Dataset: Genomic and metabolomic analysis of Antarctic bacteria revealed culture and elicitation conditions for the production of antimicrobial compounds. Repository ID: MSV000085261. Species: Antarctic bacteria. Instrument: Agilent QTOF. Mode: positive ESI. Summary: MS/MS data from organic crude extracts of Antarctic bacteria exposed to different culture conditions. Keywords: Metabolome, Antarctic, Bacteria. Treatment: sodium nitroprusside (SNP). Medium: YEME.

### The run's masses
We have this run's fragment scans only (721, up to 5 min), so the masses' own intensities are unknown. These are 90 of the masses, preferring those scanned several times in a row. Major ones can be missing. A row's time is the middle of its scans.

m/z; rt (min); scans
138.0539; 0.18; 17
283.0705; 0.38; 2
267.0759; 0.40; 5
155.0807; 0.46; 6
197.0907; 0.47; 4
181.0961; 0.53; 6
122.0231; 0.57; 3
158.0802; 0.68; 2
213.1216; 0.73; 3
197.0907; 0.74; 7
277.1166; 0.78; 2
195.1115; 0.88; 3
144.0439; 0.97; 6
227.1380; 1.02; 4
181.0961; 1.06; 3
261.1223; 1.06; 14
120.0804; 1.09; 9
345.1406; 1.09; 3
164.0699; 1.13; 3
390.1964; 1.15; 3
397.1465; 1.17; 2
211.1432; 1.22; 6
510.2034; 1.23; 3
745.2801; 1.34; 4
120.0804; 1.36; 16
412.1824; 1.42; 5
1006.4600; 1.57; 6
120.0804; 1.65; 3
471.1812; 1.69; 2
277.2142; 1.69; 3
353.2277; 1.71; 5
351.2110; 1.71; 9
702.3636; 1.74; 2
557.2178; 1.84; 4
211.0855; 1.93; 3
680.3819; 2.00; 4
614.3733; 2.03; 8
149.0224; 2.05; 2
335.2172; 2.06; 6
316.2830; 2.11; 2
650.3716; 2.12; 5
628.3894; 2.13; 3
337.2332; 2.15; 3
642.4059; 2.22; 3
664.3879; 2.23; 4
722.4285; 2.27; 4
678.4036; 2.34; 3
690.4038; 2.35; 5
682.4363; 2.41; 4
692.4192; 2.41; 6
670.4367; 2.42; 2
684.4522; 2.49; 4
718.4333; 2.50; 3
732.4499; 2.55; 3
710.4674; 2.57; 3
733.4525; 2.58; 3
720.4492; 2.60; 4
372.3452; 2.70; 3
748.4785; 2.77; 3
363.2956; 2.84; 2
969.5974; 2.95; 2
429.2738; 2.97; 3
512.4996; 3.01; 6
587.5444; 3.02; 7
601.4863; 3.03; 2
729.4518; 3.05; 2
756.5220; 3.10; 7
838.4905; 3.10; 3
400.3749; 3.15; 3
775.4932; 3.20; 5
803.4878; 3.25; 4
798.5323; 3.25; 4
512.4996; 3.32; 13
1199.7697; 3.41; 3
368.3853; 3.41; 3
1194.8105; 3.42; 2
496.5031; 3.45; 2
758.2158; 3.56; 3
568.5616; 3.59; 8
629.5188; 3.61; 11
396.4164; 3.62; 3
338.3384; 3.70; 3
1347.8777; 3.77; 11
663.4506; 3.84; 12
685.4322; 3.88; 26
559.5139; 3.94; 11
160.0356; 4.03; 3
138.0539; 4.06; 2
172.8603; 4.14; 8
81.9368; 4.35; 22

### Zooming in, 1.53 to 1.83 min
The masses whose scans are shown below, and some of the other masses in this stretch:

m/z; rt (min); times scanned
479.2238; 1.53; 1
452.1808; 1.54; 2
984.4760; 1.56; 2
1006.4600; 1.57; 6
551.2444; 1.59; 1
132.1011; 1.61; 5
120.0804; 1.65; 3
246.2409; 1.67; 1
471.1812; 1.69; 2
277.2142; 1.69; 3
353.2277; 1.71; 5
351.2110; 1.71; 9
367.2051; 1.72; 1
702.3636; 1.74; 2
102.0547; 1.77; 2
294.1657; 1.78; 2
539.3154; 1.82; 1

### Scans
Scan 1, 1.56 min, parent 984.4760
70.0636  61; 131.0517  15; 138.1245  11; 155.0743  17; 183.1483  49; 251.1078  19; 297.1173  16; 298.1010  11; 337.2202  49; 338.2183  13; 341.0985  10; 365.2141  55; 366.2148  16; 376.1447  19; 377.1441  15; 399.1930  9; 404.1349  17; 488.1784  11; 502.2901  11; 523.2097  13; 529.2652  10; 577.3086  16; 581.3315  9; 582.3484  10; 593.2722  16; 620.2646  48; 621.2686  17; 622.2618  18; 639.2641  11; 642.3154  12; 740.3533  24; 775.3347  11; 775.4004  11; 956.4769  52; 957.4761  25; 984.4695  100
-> Mass differences fit CO to 956.4769. By mass alone: 70.0636 C4H8N+. Often a marker: 70.0636 (proline immonium); isomers are possible. No confident formula. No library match.

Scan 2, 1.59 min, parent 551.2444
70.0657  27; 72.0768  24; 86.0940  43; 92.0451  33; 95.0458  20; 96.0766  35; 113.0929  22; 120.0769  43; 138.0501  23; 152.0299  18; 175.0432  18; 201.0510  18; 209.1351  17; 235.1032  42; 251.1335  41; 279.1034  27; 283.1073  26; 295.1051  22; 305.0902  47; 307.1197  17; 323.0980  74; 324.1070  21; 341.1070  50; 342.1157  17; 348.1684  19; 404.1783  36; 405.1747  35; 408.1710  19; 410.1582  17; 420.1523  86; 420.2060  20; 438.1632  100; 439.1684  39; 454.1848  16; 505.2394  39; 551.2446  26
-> Mass differences fit CH2O2 to 505.2394, C8H13NO5 to 348.1684. By mass alone: 70.0657 C4H8N+. Often a marker: 70.0657 (proline immonium); isomers are possible. No confident formula. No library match.

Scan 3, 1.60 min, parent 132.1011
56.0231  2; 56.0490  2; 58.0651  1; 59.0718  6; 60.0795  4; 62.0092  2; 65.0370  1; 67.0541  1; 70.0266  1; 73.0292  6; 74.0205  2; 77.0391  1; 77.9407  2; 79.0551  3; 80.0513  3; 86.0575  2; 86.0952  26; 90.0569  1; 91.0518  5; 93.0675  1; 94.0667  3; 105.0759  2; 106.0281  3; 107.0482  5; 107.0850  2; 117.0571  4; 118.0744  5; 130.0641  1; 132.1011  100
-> Ion C6H14NO2+, likely [M+H]+ of C6H13NO2; structure open.
Possible structures for C6H13NO2 [M+H]+ (probability):
  Leucine, CC(C)CC(N)C(=O)O, p=7%
  Isoleucine, CCC(C)C(N)C(=O)O, p=5%
  other, p=88%
Assigned peaks:
  132.1011 precursor
  86.0952 C5H12N+ loss of CH2O2
  79.0551 C6H7+ loss of 2 H2O + NH3
  73.0292 C3H5O2+ loss of C3H9N
  60.0795 C3H10N+ loss of C3H4O2
  58.0651 C3H8N+ loss of C3H6O2
  56.0490 C3H6N+ loss of C3H8O2

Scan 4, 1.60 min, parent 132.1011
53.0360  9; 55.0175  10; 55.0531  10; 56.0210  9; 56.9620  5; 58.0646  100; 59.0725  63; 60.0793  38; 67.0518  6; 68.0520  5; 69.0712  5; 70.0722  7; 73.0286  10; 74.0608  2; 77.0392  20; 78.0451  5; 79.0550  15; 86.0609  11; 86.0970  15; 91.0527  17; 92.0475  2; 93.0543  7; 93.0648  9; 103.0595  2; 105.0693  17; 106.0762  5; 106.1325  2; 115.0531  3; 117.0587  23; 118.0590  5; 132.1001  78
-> Composition C6H14NO2+; not identified further.
Possible structures (probability):
  (2-hydroxy-3-oxopropyl)-trimethylazanium, C[N+](C)(C)CC(O)C=O as [M]+, p=18%
  Beta-alanine betaine, C[N+](C)(C)CCC(=O)[O-] as [M+H]+, p=8%
  other, p=74%
Assigned peaks:
  132.1001 precursor
  86.0970 C5H12N+ loss of CH2O2
  86.0609 C4H8NO+ loss of C2H6O
  79.0550 C6H7+ loss of 2 H2O + NH3
  73.0286 C3H5O2+ loss of C3H9N
  69.0712 C5H9+ loss of CH5NO2
  60.0793 C3H10N+ loss of C3H4O2
  58.0646 C3H8N+ loss of C3H6O2
  55.0531 C4H7+ loss of C2H7NO2
  55.0175 C3H3O+

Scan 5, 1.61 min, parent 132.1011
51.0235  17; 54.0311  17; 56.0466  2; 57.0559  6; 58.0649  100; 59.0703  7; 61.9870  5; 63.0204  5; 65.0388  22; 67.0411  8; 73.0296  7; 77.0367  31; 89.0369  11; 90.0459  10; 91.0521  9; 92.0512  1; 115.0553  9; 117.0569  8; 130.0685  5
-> Composition C6H14NO2+; not identified further. This scan alone may not settle the call.
Assigned peaks:
  73.0296 C3H5O2+ loss of C3H9N
  65.0388 C5H5+
  58.0649 C3H8N+ loss of C3H6O2
  51.0235 C4H3+

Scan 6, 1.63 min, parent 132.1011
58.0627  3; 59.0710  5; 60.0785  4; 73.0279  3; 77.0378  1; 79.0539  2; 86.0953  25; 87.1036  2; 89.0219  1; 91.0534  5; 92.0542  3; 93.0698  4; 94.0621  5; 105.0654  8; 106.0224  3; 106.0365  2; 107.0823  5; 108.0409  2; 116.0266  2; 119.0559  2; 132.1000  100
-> Ion C6H14NO2+, likely [M+H]+ of C6H13NO2; structure open.

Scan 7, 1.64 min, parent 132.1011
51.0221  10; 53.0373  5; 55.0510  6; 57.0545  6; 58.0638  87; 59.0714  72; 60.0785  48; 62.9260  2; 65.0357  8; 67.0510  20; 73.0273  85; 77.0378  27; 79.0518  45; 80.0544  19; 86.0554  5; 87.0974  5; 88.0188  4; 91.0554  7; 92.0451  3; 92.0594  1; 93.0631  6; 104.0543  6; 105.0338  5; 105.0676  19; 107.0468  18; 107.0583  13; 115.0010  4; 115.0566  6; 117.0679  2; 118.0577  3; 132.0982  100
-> Mass differences fit C3H9N to 73.0273. By mass alone: 73.0273 C3H5O2+, 58.0638 C3H8N+. Tentative formulas, best first: C6H14NO2+ 0.20. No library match.

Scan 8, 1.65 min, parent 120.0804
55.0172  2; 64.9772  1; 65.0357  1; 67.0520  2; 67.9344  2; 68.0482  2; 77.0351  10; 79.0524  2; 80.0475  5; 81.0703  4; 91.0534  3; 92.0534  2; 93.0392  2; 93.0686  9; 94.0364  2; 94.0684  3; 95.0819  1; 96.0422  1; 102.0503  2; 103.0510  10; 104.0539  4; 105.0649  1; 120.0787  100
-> Mass differences fit HCN to 93.0686. By mass alone: 81.0703 C6H9+. No confident formula. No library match.

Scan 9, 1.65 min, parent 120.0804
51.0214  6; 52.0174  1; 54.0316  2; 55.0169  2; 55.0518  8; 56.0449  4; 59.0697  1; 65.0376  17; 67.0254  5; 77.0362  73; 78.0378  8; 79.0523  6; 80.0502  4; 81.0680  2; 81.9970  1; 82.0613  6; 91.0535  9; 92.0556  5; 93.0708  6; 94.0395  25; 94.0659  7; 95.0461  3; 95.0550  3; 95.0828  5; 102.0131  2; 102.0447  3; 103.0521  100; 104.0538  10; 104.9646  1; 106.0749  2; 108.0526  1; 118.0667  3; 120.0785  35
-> Composition C8H10N+; not identified further.

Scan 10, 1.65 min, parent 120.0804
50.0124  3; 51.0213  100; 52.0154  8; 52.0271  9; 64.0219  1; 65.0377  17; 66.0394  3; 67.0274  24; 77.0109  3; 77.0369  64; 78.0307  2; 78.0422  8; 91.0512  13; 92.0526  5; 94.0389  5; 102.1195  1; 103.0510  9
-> Composition C8H10N+; not identified further. This scan alone may not settle the call.
Assigned peaks:
  77.0369 C6H5+ loss of C2H5N
  65.0377 C5H5+ loss of C3H5N
  51.0213 C4H3+ loss of C4H7N

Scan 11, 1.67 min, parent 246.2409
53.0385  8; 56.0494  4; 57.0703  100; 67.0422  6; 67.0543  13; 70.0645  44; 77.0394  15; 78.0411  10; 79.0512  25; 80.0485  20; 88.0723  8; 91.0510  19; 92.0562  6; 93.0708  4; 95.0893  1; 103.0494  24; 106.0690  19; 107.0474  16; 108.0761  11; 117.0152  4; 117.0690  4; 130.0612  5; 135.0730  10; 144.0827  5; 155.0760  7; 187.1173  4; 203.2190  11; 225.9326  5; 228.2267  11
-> Best ion formula, uncertain: C14H32NO2+.

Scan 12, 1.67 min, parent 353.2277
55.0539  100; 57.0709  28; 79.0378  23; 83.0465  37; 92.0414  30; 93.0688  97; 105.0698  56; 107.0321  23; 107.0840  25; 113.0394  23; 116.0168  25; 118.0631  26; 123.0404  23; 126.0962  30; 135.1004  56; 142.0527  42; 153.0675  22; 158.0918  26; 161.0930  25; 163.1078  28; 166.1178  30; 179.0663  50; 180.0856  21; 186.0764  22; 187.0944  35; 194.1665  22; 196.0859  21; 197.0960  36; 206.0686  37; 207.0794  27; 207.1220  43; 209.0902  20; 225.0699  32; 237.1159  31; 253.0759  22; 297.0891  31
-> By mass alone: 135.1004 C6H15O3+, 107.0321 C3H7O4+, 105.0698 C8H9+, 79.0378 C2H7O3+, 57.0709 C4H9+, 55.0539 C4H7+. No confident formula. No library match.

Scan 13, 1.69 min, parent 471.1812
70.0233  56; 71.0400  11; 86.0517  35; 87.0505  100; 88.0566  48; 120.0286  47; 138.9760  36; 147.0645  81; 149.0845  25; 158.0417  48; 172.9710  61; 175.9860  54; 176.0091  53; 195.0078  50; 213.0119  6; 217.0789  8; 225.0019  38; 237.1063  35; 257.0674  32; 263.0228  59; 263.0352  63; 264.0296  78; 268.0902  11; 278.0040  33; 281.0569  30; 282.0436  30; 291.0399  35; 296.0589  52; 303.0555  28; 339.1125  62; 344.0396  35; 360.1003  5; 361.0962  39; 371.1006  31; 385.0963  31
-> Composition C20H32NaO11+; not identified further. This scan alone may not settle the call. Some main peaks are unassigned, so the spectrum may be mixed.

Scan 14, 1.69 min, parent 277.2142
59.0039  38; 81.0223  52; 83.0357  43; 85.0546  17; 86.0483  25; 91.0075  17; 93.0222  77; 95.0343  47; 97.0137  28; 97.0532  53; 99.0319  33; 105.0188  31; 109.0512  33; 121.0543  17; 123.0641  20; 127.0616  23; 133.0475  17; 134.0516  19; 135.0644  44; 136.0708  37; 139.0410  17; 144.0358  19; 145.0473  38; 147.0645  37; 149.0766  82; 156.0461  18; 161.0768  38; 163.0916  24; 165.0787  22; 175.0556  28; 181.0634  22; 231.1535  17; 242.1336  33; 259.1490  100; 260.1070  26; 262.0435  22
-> Composition C18H29O2+; not identified further. This scan alone may not settle the call. Some main peaks are unassigned, so the spectrum may be mixed.

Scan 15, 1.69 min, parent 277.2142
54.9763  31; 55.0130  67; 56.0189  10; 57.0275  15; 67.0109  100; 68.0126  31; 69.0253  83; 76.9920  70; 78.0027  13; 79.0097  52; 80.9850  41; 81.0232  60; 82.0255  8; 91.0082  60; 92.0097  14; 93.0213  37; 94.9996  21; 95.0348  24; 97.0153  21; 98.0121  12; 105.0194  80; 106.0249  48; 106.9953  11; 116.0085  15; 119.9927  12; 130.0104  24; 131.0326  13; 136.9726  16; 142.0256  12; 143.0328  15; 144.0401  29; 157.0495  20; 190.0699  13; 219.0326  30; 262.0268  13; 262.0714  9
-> Composition C18H29O2+; not identified further. This scan alone may not settle the call. Some main peaks are unassigned, so the spectrum may be mixed.

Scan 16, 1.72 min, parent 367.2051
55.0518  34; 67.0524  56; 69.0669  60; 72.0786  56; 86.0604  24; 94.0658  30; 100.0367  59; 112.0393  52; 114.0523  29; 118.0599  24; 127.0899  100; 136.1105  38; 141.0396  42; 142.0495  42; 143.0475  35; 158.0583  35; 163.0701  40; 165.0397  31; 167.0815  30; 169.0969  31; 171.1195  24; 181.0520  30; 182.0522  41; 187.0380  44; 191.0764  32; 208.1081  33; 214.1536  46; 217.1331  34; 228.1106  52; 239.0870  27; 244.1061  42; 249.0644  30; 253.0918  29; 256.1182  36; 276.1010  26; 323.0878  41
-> By mass alone: 142.0495 C6H8NO3+, 112.0393 C5H6NO2+, 94.0658 C6H8N+, 86.0604 C4H8NO+. No confident formula. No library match.

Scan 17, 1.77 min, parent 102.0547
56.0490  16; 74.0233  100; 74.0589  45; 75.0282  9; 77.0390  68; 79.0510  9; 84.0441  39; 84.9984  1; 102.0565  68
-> Mass differences fit H2O to 84.0441, CO to 74.0589, C2H4 to 74.0233, CH2O2 to 56.0490. By mass alone: 74.0589 C3H8NO+, 74.0233 C2H4NO2+, 56.0490 C3H6N+. No confident formula. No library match.

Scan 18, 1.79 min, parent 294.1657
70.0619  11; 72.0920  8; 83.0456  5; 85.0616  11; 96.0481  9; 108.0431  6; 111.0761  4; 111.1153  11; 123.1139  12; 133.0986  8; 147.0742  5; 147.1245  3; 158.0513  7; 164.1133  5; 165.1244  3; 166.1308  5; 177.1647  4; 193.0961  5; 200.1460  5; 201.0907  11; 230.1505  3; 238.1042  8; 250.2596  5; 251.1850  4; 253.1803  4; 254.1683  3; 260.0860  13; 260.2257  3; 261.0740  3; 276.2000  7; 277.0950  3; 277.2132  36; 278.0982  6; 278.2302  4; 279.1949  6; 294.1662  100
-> Mass differences fit C4H8 to 238.1042. By mass alone: 147.1245 C5H15N4O+, 111.1153 C8H15+. No confident formula. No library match.

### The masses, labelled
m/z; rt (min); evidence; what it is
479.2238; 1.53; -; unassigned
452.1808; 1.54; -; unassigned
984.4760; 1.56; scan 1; unassigned
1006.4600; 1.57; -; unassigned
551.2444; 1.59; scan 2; unassigned
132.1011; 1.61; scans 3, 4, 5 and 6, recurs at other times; probably C6H13NO2 [M+H]+ (perhaps background, or a peak's tail)
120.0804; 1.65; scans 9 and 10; probably C8H10N+
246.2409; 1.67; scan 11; tentatively C14H32NO2+
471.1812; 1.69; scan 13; probably C20H32NaO11+ (the spectrum may be mixed)
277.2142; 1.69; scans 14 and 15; probably C18H29O2+ (the spectrum may be mixed)
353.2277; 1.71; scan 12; unassigned
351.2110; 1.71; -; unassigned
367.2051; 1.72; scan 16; unassigned
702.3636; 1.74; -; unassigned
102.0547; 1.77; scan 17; unassigned
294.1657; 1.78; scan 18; unassigned
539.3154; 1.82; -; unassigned